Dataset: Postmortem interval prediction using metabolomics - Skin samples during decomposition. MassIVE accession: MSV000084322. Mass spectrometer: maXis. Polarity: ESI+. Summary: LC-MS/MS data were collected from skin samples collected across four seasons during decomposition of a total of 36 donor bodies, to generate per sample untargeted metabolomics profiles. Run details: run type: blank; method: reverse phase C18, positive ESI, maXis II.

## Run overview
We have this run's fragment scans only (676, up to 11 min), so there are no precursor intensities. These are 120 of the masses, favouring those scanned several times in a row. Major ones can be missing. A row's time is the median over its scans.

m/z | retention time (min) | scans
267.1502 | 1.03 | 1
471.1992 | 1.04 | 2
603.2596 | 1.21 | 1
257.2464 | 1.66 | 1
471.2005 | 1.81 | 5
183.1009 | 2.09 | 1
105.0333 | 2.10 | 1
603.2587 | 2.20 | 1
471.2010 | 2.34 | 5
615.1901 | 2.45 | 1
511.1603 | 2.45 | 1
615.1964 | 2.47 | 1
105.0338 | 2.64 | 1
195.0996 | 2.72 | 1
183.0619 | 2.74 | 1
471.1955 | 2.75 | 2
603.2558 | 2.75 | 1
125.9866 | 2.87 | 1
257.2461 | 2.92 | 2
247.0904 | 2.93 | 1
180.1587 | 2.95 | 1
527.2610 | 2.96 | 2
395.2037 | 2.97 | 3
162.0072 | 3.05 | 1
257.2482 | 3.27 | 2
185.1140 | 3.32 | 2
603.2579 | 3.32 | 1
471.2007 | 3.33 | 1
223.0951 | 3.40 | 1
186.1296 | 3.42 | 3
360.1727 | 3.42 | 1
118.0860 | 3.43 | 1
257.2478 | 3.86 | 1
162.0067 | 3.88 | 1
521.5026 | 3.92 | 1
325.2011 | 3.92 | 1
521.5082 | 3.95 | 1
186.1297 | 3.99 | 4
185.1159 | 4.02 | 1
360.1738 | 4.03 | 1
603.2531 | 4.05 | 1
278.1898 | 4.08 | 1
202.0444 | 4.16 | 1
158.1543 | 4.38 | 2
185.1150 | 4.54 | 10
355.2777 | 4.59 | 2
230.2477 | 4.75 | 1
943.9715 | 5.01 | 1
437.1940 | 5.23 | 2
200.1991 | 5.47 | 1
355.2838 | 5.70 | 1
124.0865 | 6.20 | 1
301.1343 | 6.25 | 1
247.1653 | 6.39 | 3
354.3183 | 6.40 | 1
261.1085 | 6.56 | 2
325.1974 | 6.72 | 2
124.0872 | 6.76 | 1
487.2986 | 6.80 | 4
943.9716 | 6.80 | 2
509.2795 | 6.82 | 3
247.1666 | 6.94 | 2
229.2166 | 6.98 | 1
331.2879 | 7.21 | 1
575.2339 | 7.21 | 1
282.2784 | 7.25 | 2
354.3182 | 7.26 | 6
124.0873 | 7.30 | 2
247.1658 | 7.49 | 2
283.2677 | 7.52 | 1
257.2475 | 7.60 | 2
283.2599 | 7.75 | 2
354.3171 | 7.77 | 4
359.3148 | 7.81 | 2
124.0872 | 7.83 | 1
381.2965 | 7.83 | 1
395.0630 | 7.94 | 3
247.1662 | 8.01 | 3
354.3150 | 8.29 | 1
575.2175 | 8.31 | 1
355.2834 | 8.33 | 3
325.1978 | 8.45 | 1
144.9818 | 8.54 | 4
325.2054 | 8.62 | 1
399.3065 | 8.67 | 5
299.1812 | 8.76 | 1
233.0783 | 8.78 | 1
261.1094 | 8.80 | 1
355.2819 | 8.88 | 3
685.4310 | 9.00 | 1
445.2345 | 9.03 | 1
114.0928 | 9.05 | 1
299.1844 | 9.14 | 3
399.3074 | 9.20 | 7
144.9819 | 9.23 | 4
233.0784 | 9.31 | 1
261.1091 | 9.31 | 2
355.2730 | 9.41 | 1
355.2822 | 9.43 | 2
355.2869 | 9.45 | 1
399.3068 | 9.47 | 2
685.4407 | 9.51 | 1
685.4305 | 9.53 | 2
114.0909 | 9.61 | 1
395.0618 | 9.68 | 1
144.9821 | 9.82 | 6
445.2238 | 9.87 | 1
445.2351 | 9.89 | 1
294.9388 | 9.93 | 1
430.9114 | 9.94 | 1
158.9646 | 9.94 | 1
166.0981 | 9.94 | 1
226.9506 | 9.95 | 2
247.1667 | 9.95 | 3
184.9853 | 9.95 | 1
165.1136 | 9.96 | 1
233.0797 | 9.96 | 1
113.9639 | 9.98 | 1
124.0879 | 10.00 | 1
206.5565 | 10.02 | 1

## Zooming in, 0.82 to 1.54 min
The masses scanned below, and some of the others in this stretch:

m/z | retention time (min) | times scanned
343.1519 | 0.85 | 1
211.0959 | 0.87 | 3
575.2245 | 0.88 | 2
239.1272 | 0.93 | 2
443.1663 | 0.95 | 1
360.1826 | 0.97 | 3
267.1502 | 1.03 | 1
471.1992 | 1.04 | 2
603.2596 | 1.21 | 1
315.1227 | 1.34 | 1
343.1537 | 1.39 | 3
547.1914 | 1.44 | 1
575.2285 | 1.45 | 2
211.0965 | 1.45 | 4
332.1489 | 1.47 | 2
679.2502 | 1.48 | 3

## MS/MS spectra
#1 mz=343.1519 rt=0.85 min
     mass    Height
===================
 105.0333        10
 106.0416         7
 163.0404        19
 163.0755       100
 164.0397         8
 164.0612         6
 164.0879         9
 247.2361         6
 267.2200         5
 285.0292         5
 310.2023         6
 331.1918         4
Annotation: Tentatively Di(propylene glycol) dibenzoate, CC(COCC(C)OC(=O)c1ccccc1)OC(=O)c1ccccc1 (C20H22O5, [M+H]+). This scan alone may not settle the call.
Ranked candidates for C20H22O5 [M+H]+: Di(propylene glycol) dibenzoate, CC(COCC(C)OC(=O)c1ccccc1)OC(=O)c1ccccc1 (0.53); 2-(2-benzoyloxypropoxy)propyl benzoate, CC(COC(=O)c1ccccc1)OCC(C)OC(=O)c1ccccc1 (0.10); 3-(3-benzoyloxypropoxy)propyl benzoate, O=C(OCCCOCCCOC(=O)c1ccccc1)c1ccccc1 (0.09); 3-(2-benzoyloxypropoxy)propyl benzoate, CC(COCCCOC(=O)c1ccccc1)OC(=O)c1ccccc1 (0.05); something else (0.23)
Assigned peaks: m/z 105.0333 C7H5O+; m/z 163.0404 C9H7O3+; m/z 163.0755 C10H11O2+

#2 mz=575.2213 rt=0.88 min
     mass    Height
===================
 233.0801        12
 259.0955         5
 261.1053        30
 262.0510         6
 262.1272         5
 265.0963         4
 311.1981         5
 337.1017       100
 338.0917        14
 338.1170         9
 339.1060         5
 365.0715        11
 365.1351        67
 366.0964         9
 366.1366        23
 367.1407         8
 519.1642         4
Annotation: C31H36NaO9+; most likely C31H36O9 as [M+Na]+. No structure assigned.
Assigned peaks: m/z 337.1017 C18H18NaO5+; m/z 519.1642 C27H28NaO9+ (C4H8 lost)

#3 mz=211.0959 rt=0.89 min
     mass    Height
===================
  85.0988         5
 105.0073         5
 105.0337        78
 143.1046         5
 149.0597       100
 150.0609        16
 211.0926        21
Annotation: Likely 2-(2-Hydroxyethoxy)ethyl benzoate, O=C(OCCOCCO)c1ccccc1 (C11H14O4, [M+H]+). Likely class: Benzene and substituted derivatives.
Ranked candidates for C11H14O4 [M+H]+: 2-(2-Hydroxyethoxy)ethyl benzoate, O=C(OCCOCCO)c1ccccc1 (0.75); something else (0.25)
Assigned peaks: m/z 105.0337 C7H5O+ benzoyl; m/z 149.0597 C9H9O2+ (C2H6O2 lost)

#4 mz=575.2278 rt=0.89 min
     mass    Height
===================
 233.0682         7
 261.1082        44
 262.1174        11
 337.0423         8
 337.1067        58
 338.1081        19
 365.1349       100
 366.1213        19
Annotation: C31H36NaO9+; most likely C31H36O9 as [M+Na]+. No structure assigned.
Assigned peaks: m/z 233.0682 C9H13O7+; m/z 261.1082 C13H18NaO4+

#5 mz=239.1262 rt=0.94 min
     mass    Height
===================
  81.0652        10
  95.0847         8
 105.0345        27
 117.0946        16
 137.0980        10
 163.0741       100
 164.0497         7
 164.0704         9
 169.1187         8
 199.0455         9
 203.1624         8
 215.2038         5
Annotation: C13H19O4+; most likely C13H18O4 as [M+H]+. No structure assigned. Likely class: Benzene and substituted derivatives. This scan alone may not settle the call.
Assigned peaks: m/z 95.0847 C7H11+; m/z 105.0345 C7H5O+; m/z 163.0741 C10H11O2+ (C3H8O2 lost)

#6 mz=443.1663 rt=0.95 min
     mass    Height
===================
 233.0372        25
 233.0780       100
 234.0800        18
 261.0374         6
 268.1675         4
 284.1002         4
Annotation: Composition C22H28NaO8+; not identified further. This scan alone may not settle the call.
Assigned peaks: m/z 233.0780 C11H14NaO4+

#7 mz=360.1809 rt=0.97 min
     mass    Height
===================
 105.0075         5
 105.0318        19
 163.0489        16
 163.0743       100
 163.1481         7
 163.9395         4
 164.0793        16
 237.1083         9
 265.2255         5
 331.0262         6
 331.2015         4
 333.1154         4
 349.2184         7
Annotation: Tentatively Di(propylene glycol) dibenzoate, CC(COCC(C)OC(=O)c1ccccc1)OC(=O)c1ccccc1 or a related isomer (C20H22O5, [M+NH4]+). This scan alone may not settle the call.
Ranked candidates for C20H22O5 [M+NH4]+: Di(propylene glycol) dibenzoate, CC(COCC(C)OC(=O)c1ccccc1)OC(=O)c1ccccc1 (0.26); 2-(2-benzoyloxypropoxy)propyl benzoate, CC(COC(=O)c1ccccc1)OCC(C)OC(=O)c1ccccc1 (0.09); 2-(1-benzoyloxypropan-2-yloxy)propyl benzoate, CC(COC(=O)c1ccccc1)OC(C)COC(=O)c1ccccc1 (0.08); 3-(3-benzoyloxypropoxy)propyl benzoate, O=C(OCCCOCCCOC(=O)c1ccccc1)c1ccccc1 (0.06); something else (0.51)
Assigned peaks: m/z 105.0318 C7H5O+; m/z 163.0743 C10H11O2+; m/z 163.1481 C12H19+

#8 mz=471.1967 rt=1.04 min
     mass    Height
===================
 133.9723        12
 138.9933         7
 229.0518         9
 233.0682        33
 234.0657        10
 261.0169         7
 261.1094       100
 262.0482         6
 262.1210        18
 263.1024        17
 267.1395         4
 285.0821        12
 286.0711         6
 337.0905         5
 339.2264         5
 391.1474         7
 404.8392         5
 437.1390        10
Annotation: C24H32NaO8+; most likely C24H32O8 as [M+Na]+. No structure assigned. This scan alone may not settle the call.
Assigned peaks: m/z 229.0518 C13H9O4+; m/z 233.0682 C9H13O7+; m/z 263.1024 C16H16NaO2+; m/z 267.1395 C18H19O2+; m/z 339.2264 C21H32NaO2+

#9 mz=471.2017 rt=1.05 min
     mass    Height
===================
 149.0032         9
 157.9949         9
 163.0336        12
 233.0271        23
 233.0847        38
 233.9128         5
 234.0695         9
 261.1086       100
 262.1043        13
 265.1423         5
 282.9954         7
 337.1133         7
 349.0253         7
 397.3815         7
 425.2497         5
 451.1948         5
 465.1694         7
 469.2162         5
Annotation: C24H32NaO8+; most likely C24H32O8 as [M+Na]+. No structure assigned. This scan alone may not settle the call.
Assigned peaks: m/z 261.1086 C13H18NaO4+

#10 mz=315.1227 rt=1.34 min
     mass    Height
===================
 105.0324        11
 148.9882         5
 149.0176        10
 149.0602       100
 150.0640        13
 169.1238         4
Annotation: Likely Diethylene glycol dibenzoate, O=C(OCCOCCOC(=O)c1ccccc1)c1ccccc1 (C18H18O5, [M+H]+).
Ranked candidates for C18H18O5 [M+H]+: Diethylene glycol dibenzoate, O=C(OCCOCCOC(=O)c1ccccc1)c1ccccc1 (0.83); something else (0.17)
Assigned peaks: m/z 105.0324 C7H5O+ benzoyl; m/z 149.0602 C9H9O2+

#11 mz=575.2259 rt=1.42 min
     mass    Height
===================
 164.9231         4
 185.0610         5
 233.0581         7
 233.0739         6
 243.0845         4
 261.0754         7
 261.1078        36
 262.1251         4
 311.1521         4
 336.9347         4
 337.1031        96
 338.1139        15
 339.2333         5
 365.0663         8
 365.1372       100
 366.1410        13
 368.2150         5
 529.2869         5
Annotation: C31H36NaO9+; most likely C31H36O9 as [M+Na]+. No structure assigned.
Assigned peaks: m/z 185.0610 C12H9O2+; m/z 261.1078 C13H18NaO4+; m/z 311.1521 C16H23O6+; m/z 337.1031 C18H18NaO5+

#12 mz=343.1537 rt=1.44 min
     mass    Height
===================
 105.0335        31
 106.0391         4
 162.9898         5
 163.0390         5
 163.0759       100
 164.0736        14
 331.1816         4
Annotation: Tentatively Di(propylene glycol) dibenzoate, CC(COCC(C)OC(=O)c1ccccc1)OC(=O)c1ccccc1 (C20H22O5, [M+H]+). This scan alone may not settle the call.
Ranked candidates for C20H22O5 [M+H]+: Di(propylene glycol) dibenzoate, CC(COCC(C)OC(=O)c1ccccc1)OC(=O)c1ccccc1 (0.54); 2-(2-benzoyloxypropoxy)propyl benzoate, CC(COC(=O)c1ccccc1)OCC(C)OC(=O)c1ccccc1 (0.18); 3-(3-benzoyloxypropoxy)propyl benzoate, O=C(OCCCOCCCOC(=O)c1ccccc1)c1ccccc1 (0.06); 2-(1-benzoyloxypropan-2-yloxy)propyl benzoate, CC(COC(=O)c1ccccc1)OC(C)COC(=O)c1ccccc1 (0.06); something else (0.16)
Assigned peaks: m/z 105.0335 C7H5O+; m/z 163.0390 C9H7O3+; m/z 163.0759 C10H11O2+

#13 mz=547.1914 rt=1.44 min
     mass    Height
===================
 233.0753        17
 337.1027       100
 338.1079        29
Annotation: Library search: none. Tentative formulas, best first: C26H31N2O11+ 0.10.

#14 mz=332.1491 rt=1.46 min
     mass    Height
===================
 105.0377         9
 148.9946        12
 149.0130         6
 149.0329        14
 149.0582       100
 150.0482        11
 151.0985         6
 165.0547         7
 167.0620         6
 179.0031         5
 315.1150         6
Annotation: Best ion formula, uncertain: C18H22NO5+.
Ranked candidates for C18H18O5 [M+NH4]+: Diethylene glycol dibenzoate, O=C(OCCOCCOC(=O)c1ccccc1)c1ccccc1 (0.29); something else (0.71)
Assigned peaks: m/z 149.0582 C9H9O2+; m/z 165.0547 C9H9O3+

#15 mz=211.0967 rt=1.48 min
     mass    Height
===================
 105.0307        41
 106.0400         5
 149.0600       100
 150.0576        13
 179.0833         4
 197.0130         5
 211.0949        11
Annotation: Likely 2-(2-Hydroxyethoxy)ethyl benzoate, O=C(OCCOCCO)c1ccccc1 (C11H14O4, [M+H]+). Likely class: Benzene and substituted derivatives. This scan alone may not settle the call.
Ranked candidates for C11H14O4 [M+H]+: 2-(2-Hydroxyethoxy)ethyl benzoate, O=C(OCCOCCO)c1ccccc1 (0.77); something else (0.23)
Assigned peaks: m/z 149.0600 C9H9O2+ (C2H6O2 lost); m/z 211.0949 C11H15O4+ (precursor)

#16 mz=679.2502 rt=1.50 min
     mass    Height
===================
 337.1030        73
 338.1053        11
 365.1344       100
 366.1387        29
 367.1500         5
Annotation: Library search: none. Tentative formulas, best first: C33H44O13P+ 0.11.

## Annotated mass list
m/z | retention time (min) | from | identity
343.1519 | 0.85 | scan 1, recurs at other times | tentatively Di(propylene glycol) dibenzoate, C20H22O5 [M+H]+, usually a lab contaminant (perhaps background, or a peak's tail)
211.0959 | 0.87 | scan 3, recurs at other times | likely 2-(2-Hydroxyethoxy)ethyl benzoate, C11H14O4 [M+H]+, usually a lab contaminant (perhaps background, or a peak's tail)
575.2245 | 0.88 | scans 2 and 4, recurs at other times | probably C31H36O9 [M+Na]+ (perhaps background, or a peak's tail)
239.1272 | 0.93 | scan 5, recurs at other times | probably C13H18O4 [M+H]+ (perhaps background, or a peak's tail)
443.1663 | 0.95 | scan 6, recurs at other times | probably C22H28NaO8+ (perhaps background, or a peak's tail)
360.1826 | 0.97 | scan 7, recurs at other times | tentatively Di(propylene glycol) dibenzoate or an isomer, C20H22O5 [M+NH4]+, usually a lab contaminant (perhaps background, or a peak's tail)
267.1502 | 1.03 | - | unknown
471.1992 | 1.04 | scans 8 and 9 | probably C24H32O8 [M+Na]+
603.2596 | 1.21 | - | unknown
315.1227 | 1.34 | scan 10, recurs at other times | likely Diethylene glycol dibenzoate, C18H18O5 [M+H]+, usually a lab contaminant (perhaps background, or a peak's tail)
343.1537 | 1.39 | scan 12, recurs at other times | tentatively Di(propylene glycol) dibenzoate, C20H22O5 [M+H]+, usually a lab contaminant (perhaps background, or a peak's tail)
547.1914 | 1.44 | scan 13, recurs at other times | unknown (perhaps background, or a peak's tail)
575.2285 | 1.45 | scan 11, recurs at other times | probably C31H36O9 [M+Na]+ (perhaps background, or a peak's tail)
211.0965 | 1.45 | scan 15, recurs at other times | likely 2-(2-Hydroxyethoxy)ethyl benzoate, C11H14O4 [M+H]+, usually a lab contaminant (perhaps background, or a peak's tail)
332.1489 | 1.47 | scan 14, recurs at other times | tentatively C18H22NO5+ (perhaps background, or a peak's tail)
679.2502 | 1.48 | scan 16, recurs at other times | unknown (perhaps background, or a peak's tail)